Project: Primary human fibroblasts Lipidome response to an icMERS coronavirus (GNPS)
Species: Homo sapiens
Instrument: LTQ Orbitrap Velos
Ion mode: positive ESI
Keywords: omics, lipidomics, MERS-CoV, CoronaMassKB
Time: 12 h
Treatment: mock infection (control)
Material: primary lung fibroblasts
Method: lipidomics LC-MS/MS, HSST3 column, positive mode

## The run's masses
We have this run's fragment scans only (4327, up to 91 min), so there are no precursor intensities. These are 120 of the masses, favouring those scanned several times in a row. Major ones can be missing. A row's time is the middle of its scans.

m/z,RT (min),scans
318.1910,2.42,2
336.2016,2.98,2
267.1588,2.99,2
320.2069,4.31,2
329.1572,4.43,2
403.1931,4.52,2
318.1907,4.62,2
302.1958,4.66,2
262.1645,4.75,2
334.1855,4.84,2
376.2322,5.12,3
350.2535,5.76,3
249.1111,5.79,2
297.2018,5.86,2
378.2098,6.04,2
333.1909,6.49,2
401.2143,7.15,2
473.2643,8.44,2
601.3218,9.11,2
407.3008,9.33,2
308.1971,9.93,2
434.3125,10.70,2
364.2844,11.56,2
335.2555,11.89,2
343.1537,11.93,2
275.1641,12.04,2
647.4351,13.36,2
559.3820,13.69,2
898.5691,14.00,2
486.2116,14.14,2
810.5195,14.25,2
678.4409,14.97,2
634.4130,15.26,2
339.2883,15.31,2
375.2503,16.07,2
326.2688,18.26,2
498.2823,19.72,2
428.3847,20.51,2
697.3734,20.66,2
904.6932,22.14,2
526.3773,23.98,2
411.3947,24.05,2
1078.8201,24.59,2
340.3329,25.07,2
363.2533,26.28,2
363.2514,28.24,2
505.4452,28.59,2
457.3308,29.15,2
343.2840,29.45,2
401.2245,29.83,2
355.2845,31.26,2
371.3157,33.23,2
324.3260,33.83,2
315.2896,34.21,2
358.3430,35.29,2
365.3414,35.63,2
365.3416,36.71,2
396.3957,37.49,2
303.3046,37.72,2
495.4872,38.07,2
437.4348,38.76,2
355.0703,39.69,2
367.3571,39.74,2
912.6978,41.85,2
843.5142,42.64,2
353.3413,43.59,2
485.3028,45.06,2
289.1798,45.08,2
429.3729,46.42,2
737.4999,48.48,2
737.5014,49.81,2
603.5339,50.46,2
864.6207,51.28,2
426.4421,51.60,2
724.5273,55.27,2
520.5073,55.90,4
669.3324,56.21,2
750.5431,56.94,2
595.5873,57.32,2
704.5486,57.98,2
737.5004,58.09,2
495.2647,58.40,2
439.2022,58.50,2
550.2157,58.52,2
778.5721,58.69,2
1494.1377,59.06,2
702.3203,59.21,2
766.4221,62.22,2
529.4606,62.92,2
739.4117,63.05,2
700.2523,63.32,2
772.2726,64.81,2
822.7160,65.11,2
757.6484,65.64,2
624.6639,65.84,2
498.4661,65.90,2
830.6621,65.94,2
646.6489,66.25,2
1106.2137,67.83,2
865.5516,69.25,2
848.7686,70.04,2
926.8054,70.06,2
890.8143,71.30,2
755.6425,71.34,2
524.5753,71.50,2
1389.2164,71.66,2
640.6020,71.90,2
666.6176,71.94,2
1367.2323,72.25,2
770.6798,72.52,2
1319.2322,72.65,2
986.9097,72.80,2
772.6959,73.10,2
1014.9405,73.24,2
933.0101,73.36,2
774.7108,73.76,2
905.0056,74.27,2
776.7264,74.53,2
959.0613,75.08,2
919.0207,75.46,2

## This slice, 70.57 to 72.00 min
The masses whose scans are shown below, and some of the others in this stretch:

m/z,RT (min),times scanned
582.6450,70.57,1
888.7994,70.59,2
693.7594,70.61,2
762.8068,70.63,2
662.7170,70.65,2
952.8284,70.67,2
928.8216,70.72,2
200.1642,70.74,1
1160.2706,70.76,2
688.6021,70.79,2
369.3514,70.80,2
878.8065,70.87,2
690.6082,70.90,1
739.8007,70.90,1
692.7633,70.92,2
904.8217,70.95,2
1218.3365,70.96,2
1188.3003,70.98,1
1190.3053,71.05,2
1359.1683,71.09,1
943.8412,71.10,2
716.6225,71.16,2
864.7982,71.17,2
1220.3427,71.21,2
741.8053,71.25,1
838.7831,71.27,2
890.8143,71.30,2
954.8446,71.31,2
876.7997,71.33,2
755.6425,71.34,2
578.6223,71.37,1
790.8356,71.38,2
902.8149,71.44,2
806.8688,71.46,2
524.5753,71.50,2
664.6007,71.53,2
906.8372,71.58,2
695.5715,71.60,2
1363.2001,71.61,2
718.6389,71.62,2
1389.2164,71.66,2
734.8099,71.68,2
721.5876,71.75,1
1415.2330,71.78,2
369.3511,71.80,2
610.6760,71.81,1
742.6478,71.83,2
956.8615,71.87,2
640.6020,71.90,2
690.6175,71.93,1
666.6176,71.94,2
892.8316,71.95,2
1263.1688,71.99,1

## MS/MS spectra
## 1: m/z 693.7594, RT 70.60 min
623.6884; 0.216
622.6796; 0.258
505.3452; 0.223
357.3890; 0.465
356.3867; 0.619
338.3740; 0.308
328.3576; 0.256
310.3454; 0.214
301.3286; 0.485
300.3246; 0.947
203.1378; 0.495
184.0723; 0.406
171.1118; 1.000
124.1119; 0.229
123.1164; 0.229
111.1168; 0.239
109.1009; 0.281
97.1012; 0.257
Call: By mass alone: 124.1119 C8H14N+, 123.1164 C9H15+, 111.1168 C8H15+, 109.1009 C8H13+, 97.1012 C7H13+.

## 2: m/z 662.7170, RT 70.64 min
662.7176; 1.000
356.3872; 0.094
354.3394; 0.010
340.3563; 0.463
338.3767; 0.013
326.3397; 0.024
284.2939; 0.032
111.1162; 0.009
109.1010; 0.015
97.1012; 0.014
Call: Ion formula probably C45H92NO+.
Candidates for C45H91NO [M+H]+, with the chance of each:
- 0.17 CCCCCCCCCCCCCCCCCCCCCCCNC(=O)CCCCCCCCCCCCCCCCCCCCC (in silico)
- 0.83 none of these
Annotated peaks:
- 284.2939 C18H38NO+
- 326.3397 C21H44NO+
- 340.3563 C22H46NO+
- 356.3872 C23H50NO+
- 662.7176 precursor

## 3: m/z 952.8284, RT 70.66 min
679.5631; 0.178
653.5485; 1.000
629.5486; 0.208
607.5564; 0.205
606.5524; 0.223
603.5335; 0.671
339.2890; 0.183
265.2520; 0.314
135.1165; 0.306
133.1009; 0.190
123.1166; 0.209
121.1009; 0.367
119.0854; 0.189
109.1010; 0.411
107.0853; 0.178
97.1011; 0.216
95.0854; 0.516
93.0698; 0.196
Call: [M+NH4]+ of TG 58:6, C61H106O6 (rule-based lipid annotation).
Annotated peaks:
- 93.0698 C7H9+
- 95.0854 C7H11+
- 97.1011 C7H13+
- 107.0853 C8H11+
- 109.1010 C8H13+
- 119.0854 C9H11+
- 121.1009 C9H13+
- 123.1166 C9H15+
- 133.1009 C10H13+
- 135.1165 C10H15+
- 265.2520 C18H33O+
- 339.2890 C21H39O3+
- 603.5335 C39H71O4+
- 629.5486 C41H73O4+
- 653.5485 C43H73O4+
- 679.5631 C45H75O4+

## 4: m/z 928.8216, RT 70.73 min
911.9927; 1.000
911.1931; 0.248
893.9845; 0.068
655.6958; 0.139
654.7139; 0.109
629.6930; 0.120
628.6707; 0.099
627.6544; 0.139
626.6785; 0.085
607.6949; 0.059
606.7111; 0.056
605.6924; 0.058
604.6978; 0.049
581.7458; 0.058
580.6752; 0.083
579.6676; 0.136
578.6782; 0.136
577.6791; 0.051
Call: Ion formula probably C59H108NO6+. What was isolated is the M+2 isotope of that ion.

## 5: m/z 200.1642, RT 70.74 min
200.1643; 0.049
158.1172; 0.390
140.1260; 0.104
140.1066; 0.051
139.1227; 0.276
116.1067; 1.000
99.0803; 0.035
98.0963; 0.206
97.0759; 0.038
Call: Likely formula C11H21NO2 ([M+H]+, ion C11H22NO2+).
Annotated peaks:
- 98.0963 C6H12N+
- 116.1067 C6H14NO+ (C5H8O lost)
- 140.1066 C8H14NO+ (C3H8O lost)
- 158.1172 C8H16NO2+ (C3H6 lost)
- 200.1643 precursor

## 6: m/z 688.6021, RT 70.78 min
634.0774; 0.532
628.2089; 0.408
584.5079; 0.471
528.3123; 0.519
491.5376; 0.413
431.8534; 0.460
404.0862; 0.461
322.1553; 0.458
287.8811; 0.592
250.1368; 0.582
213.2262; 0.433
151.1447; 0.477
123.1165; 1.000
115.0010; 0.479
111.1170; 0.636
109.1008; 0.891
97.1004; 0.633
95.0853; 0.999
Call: Ion formula probably C47H78NO2+. A better scan would help confirm this.

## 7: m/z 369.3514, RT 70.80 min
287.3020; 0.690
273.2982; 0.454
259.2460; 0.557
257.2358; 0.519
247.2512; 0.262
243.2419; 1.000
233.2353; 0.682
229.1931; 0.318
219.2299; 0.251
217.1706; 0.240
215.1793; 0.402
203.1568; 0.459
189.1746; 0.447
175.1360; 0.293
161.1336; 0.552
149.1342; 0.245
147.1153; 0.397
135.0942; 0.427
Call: The ion is C27H45+. A better scan would help confirm this. Some main peaks are unassigned, so the spectrum may be mixed.

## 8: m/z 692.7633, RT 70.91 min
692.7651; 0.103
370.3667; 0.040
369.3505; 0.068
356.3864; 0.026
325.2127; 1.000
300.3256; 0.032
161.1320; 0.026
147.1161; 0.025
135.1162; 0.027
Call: Reads as inorganic or metal-containing ion. A better scan would help confirm this.

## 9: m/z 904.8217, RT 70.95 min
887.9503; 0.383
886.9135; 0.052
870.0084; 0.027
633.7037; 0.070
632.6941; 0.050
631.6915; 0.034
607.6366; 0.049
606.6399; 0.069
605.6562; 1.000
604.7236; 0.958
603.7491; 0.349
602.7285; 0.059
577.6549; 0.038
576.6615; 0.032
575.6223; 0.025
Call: Ion formula probably C57H108NO6+. What was isolated is the M+2 isotope of that ion.

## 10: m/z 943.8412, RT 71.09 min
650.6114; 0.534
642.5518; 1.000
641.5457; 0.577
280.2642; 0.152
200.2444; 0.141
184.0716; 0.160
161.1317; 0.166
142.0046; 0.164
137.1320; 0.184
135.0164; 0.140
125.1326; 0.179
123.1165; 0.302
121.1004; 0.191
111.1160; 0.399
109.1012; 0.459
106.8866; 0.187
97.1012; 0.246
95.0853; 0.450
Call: By mass alone: 161.1317 C12H17+, 137.1320 C10H17+, 125.1326 C9H17+, 123.1165 C9H15+, 121.1004 C9H13+, 111.1160 C8H15+, 109.1012 C8H13+, 97.1012 C7H13+, 95.0853 C7H11+.

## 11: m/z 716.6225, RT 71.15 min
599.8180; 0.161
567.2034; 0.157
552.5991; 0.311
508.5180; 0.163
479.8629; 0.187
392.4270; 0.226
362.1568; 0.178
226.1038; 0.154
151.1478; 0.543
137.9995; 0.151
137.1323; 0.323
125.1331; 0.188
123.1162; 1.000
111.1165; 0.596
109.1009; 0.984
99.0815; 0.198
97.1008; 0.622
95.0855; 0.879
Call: By mass alone: 151.1478 C11H19+, 137.1323 C10H17+, 125.1331 C9H17+, 123.1162 C9H15+, 111.1165 C8H15+, 109.1009 C8H13+, 97.1008 C7H13+, 95.0855 C7H11+.

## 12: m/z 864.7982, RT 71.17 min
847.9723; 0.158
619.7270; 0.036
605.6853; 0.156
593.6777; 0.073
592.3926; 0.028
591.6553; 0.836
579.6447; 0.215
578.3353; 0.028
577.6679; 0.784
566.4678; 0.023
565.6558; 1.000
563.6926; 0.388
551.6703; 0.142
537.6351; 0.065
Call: Ion formula probably C54H106NO6+. A better scan would help confirm this.

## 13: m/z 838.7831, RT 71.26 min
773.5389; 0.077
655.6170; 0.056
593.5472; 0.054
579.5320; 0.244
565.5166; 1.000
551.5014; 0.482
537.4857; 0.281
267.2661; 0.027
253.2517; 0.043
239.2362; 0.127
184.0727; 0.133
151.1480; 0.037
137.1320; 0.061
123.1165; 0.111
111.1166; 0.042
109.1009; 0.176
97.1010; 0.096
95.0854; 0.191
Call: triacylglycerol; TG 49:0; C52H100O6; [M+NH4]+.
Annotated peaks:
- 95.0854 C7H11+
- 97.1010 C7H13+
- 109.1009 C8H13+
- 111.1166 C8H15+
- 123.1165 C9H15+
- 137.1320 C10H17+
- 239.2362 C16H31O+
- 253.2517 C17H33O+
- 537.4857 C34H65O4+
- 551.5014 C35H67O4+
- 565.5166 C36H69O4+
- 579.5320 C37H71O4+
- 593.5472 C38H73O4+

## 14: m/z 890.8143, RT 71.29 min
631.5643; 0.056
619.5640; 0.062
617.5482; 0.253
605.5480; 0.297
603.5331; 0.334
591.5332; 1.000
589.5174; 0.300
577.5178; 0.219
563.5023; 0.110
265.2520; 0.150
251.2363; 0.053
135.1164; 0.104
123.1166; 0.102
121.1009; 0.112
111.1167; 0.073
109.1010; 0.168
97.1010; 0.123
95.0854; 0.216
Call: Level 3: TG 53:2 | C56H104O6 | [M+NH4]+.
Annotated peaks:
- 95.0854 C7H11+
- 97.1010 C7H13+
- 109.1010 C8H13+
- 111.1167 C8H15+
- 121.1009 C9H13+
- 123.1166 C9H15+
- 135.1164 C10H15+
- 251.2363 C17H31O+
- 265.2520 C18H33O+
- 563.5023 C36H67O4+
- 577.5178 C37H69O4+
- 589.5174 C38H69O4+
- 591.5332 C38H71O4+
- 603.5331 C39H71O4+
- 605.5480 C39H73O4+
- 617.5482 C40H73O4+
- 619.5640 C40H75O4+
- 631.5643 C41H75O4+

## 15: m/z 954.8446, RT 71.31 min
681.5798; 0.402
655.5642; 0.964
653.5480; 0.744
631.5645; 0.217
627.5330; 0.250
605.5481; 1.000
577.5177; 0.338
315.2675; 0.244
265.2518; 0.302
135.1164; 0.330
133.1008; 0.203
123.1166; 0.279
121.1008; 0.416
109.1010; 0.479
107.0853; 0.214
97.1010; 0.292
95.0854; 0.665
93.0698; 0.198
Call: triacylglycerol; TG 58:5; C61H108O6; [M+NH4]+. Only the total of carbons and double bonds is known.
Annotated peaks:
- 93.0698 C7H9+
- 95.0854 C7H11+
- 97.1010 C7H13+
- 107.0853 C8H11+
- 109.1010 C8H13+
- 121.1008 C9H13+
- 123.1166 C9H15+
- 133.1008 C10H13+
- 135.1164 C10H15+
- 265.2518 C18H33O+
- 315.2675 C22H35O+
- 577.5177 C37H69O4+
- 605.5481 C39H73O4+
- 627.5330 C41H71O4+
- 631.5645 C41H75O4+
- 653.5480 C43H73O4+
- 655.5642 C43H75O4+
- 681.5798 C45H77O4+

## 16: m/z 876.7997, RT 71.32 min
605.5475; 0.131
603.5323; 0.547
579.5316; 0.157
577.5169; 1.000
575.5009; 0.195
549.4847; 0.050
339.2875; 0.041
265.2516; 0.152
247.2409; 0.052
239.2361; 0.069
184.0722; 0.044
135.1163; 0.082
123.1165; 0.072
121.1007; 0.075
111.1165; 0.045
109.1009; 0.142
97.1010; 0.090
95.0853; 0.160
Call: Level 3: TG 52:2 | C55H102O6 | [M+NH4]+. Sum composition; the individual chains are not resolved.
Annotated peaks:
- 95.0853 C7H11+
- 97.1010 C7H13+
- 109.1009 C8H13+
- 111.1165 C8H15+
- 121.1007 C9H13+
- 123.1165 C9H15+
- 135.1163 C10H15+
- 239.2361 C16H31O+
- 247.2409 C18H31+
- 265.2516 C18H33O+
- 339.2875 C21H39O3+
- 549.4847 C35H65O4+
- 575.5009 C37H67O4+
- 577.5169 C37H69O4+
- 579.5316 C37H71O4+
- 603.5323 C39H71O4+
- 605.5475 C39H73O4+

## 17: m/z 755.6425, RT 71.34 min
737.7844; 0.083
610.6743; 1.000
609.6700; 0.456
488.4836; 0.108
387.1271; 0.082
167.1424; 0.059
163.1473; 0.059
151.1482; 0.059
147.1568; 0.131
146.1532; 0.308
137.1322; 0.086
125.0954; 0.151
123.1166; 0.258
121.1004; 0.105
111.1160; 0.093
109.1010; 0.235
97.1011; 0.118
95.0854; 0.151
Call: By mass alone: 163.1473 C12H19+, 151.1482 C11H19+, 146.1532 C8H20NO+, 137.1322 C10H17+, 123.1166 C9H15+, 121.1004 C9H13+, 111.1160 C8H15+, 109.1010 C8H13+, 97.1011 C7H13+, 95.0854 C7H11+.

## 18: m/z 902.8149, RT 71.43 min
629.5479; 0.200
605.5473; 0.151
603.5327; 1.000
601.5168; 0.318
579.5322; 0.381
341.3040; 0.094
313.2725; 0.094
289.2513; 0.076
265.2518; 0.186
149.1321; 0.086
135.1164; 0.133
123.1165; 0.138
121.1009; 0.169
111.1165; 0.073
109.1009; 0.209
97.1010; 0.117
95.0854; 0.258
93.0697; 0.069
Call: Lipid: TG 54:3 (C57H104O6, [M+NH4]+).
Annotated peaks:
- 93.0697 C7H9+
- 95.0854 C7H11+
- 97.1010 C7H13+
- 109.1009 C8H13+
- 111.1165 C8H15+
- 121.1009 C9H13+
- 123.1165 C9H15+
- 135.1164 C10H15+
- 149.1321 C11H17+
- 265.2518 C18H33O+
- 289.2513 C20H33O+
- 313.2725 C19H37O3+
- 341.3040 C21H41O3+
- 579.5322 C37H71O4+
- 601.5168 C39H69O4+
- 603.5327 C39H71O4+
- 605.5473 C39H73O4+
- 629.5479 C41H73O4+

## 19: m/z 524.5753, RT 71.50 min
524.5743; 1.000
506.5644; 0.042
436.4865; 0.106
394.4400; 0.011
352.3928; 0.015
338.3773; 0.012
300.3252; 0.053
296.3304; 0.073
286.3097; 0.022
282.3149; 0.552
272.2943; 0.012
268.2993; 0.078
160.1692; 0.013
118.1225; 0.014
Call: Likely formula C35H74NO ([M]+, ion C35H74NO+). Class: Organonitrogen compounds.
Annotated peaks:
- 268.2993 C18H38N+
- 282.3149 C19H40N+
- 286.3097 C18H40NO+
- 296.3304 C20H42N+
- 300.3252 C19H42NO+
- 436.4865 C30H62N+ (C5H12O lost)
- 506.5644 C35H72N+ (H2O lost)
- 524.5743 precursor

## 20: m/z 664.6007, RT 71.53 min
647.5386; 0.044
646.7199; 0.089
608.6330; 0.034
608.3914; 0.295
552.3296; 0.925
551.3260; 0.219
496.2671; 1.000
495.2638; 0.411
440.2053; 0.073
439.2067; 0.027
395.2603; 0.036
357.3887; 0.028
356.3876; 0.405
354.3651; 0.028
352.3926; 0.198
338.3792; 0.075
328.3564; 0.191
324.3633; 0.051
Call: Reads as inorganic or metal-containing ion. A better scan would help confirm this.

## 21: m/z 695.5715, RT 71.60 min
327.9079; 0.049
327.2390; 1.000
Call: The ion is C47H76NaO2+. A better scan would help confirm this. Some main peaks are unassigned, so the spectrum may be mixed.

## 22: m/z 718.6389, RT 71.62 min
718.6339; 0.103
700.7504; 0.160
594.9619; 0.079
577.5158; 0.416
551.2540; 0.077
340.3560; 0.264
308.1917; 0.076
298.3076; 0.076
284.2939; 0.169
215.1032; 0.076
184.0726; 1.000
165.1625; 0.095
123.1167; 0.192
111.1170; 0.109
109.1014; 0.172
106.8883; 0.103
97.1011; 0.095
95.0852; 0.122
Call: By mass alone: 123.1167 C9H15+, 111.1170 C8H15+, 109.1014 C8H13+, 97.1011 C7H13+, 95.0852 C7H11+.

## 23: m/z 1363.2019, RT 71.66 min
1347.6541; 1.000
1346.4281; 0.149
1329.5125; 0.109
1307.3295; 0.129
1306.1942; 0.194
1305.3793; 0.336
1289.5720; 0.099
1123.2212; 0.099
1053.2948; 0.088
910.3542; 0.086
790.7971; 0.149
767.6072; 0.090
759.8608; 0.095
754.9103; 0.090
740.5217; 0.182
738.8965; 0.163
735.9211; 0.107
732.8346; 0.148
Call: Ion formula probably C94H156NO4+. This ion alone may not settle the call. Some main peaks are unassigned, so the spectrum may be mixed.

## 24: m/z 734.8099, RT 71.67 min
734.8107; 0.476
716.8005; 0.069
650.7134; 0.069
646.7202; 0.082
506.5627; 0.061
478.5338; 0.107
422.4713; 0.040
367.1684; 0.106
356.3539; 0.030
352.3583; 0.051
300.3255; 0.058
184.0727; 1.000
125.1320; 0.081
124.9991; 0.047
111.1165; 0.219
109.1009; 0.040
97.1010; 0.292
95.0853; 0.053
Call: By mass alone: 125.1320 C9H17+, 111.1165 C8H15+, 97.1010 C7H13+, 95.0853 C7H11+.

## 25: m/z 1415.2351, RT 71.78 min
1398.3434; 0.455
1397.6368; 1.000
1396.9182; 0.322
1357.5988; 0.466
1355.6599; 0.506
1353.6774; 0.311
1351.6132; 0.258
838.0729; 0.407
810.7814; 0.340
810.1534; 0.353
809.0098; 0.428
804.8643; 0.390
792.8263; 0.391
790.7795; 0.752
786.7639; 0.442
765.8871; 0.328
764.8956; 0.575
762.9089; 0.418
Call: Ion formula probably C98H160NO4+. This ion alone may not settle the call.

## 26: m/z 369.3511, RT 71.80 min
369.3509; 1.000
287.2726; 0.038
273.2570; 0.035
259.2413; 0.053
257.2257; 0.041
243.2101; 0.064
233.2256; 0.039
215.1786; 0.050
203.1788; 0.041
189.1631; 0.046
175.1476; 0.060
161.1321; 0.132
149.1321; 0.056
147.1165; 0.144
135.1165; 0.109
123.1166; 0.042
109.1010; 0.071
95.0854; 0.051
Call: The ion is C27H45+. Class: Steroids and steroid derivatives.
Annotated peaks:
- 95.0854 C7H11+
- 109.1010 C8H13+
- 123.1166 C9H15+
- 135.1165 C10H15+
- 147.1165 C11H15+
- 149.1321 C11H17+
- 161.1321 C12H17+
- 175.1476 C13H19+
- 189.1631 C14H21+
- 203.1788 C15H23+
- 215.1786 C16H23+
- 233.2256 C17H29+
- 243.2101 C18H27+
- 257.2257 C19H29+
- 259.2413 C19H31+
- 273.2570 C20H33+ (C7H12 lost)
- 287.2726 C21H35+ (C6H10 lost)
- 369.3509 precursor

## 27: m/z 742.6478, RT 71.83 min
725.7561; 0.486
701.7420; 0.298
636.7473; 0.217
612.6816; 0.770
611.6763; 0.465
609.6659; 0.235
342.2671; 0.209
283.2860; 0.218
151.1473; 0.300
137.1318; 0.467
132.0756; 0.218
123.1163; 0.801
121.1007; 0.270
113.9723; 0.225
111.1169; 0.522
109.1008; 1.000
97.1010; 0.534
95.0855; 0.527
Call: Ion formula probably C51H84NO2+.

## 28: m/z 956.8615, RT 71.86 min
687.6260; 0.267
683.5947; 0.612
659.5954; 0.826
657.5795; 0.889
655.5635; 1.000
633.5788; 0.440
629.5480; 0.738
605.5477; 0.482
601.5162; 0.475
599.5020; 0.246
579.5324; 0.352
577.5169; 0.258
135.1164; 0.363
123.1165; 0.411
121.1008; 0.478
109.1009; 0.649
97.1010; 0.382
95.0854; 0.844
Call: triacylglycerol; TG 58:4; C61H110O6; [M+NH4]+. Sum composition; the individual chains are not resolved.
Annotated peaks:
- 95.0854 C7H11+
- 97.1010 C7H13+
- 109.1009 C8H13+
- 121.1008 C9H13+
- 123.1165 C9H15+
- 135.1164 C10H15+
- 577.5169 C37H69O4+
- 579.5324 C37H71O4+
- 599.5020 C39H67O4+
- 601.5162 C39H69O4+
- 605.5477 C39H73O4+
- 629.5480 C41H73O4+
- 633.5788 C41H77O4+
- 655.5635 C43H75O4+
- 657.5795 C43H77O4+
- 659.5954 C43H79O4+
- 683.5947 C45H79O4+
- 687.6260 C45H83O4+

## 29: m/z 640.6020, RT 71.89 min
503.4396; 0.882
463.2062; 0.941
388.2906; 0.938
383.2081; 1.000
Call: Ion formula probably C43H78NO2+. A better scan would help confirm this.

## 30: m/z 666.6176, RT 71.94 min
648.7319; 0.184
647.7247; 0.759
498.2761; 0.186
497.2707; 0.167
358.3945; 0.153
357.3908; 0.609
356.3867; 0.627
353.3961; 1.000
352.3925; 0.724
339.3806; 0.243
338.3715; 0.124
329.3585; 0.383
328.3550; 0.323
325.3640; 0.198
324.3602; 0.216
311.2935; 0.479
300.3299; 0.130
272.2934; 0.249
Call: Ion formula probably C45H80NO2+. A better scan would help confirm this.

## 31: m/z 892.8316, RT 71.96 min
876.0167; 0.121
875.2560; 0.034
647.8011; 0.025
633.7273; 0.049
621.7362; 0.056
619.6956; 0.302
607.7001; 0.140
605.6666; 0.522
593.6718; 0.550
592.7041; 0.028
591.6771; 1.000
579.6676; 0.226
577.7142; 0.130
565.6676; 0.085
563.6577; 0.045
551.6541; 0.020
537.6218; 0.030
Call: Ion formula probably C56H110NO6+. A better scan would help confirm this.

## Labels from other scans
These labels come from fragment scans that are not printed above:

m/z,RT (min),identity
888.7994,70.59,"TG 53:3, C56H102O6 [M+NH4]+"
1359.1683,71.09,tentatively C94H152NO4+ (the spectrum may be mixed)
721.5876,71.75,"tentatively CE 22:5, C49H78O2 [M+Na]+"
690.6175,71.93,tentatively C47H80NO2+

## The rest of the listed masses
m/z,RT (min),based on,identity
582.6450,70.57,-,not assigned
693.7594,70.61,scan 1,not assigned
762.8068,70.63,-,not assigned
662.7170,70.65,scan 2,tentatively C45H92NO+
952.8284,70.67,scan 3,"TG 58:6, C61H106O6 [M+NH4]+"
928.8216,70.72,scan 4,perhaps an isotope peak of C59H108NO6+
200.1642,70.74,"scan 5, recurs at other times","probably C11H21NO2 [M+H]+ (perhaps background, or a peak's tail)"
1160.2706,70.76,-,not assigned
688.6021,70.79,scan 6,tentatively C47H78NO2+
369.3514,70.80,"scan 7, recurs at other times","probably C27H45+ (the spectrum may be mixed) (perhaps background, or a peak's tail)"
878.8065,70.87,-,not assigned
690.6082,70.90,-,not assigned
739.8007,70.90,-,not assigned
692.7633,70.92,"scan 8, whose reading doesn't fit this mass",not assigned
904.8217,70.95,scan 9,perhaps an isotope peak of C57H108NO6+
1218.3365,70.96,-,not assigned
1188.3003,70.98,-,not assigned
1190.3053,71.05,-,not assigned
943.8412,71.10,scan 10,not assigned
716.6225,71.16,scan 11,not assigned
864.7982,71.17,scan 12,tentatively C54H106NO6+
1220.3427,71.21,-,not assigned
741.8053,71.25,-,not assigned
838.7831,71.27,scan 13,"TG 49:0, C52H100O6 [M+NH4]+"
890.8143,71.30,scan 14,"TG 53:2, C56H104O6 [M+NH4]+"
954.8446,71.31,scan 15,"TG 58:5, C61H108O6 [M+NH4]+"
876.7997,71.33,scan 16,"TG 52:2, C55H102O6 [M+NH4]+"
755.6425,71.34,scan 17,not assigned
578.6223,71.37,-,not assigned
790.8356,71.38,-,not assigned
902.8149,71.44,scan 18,"TG 54:3, C57H104O6 [M+NH4]+"
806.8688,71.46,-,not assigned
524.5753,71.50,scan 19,probably C35H74NO [M]+
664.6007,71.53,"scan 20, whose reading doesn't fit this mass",not assigned
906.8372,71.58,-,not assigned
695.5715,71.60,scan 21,probably C47H76NaO2+ (the spectrum may be mixed)
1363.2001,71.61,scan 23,tentatively C94H156NO4+ (the spectrum may be mixed)
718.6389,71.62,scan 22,not assigned
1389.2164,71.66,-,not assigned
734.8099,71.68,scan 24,not assigned
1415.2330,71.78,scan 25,tentatively C98H160NO4+
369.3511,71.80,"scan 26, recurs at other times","C27H45+ (perhaps background, or a peak's tail)"
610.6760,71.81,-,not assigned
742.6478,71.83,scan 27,tentatively C51H84NO2+
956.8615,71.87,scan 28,"TG 58:4, C61H110O6 [M+NH4]+"
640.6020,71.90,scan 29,tentatively C43H78NO2+
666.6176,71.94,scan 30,tentatively C45H80NO2+
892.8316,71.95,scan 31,tentatively C56H110NO6+
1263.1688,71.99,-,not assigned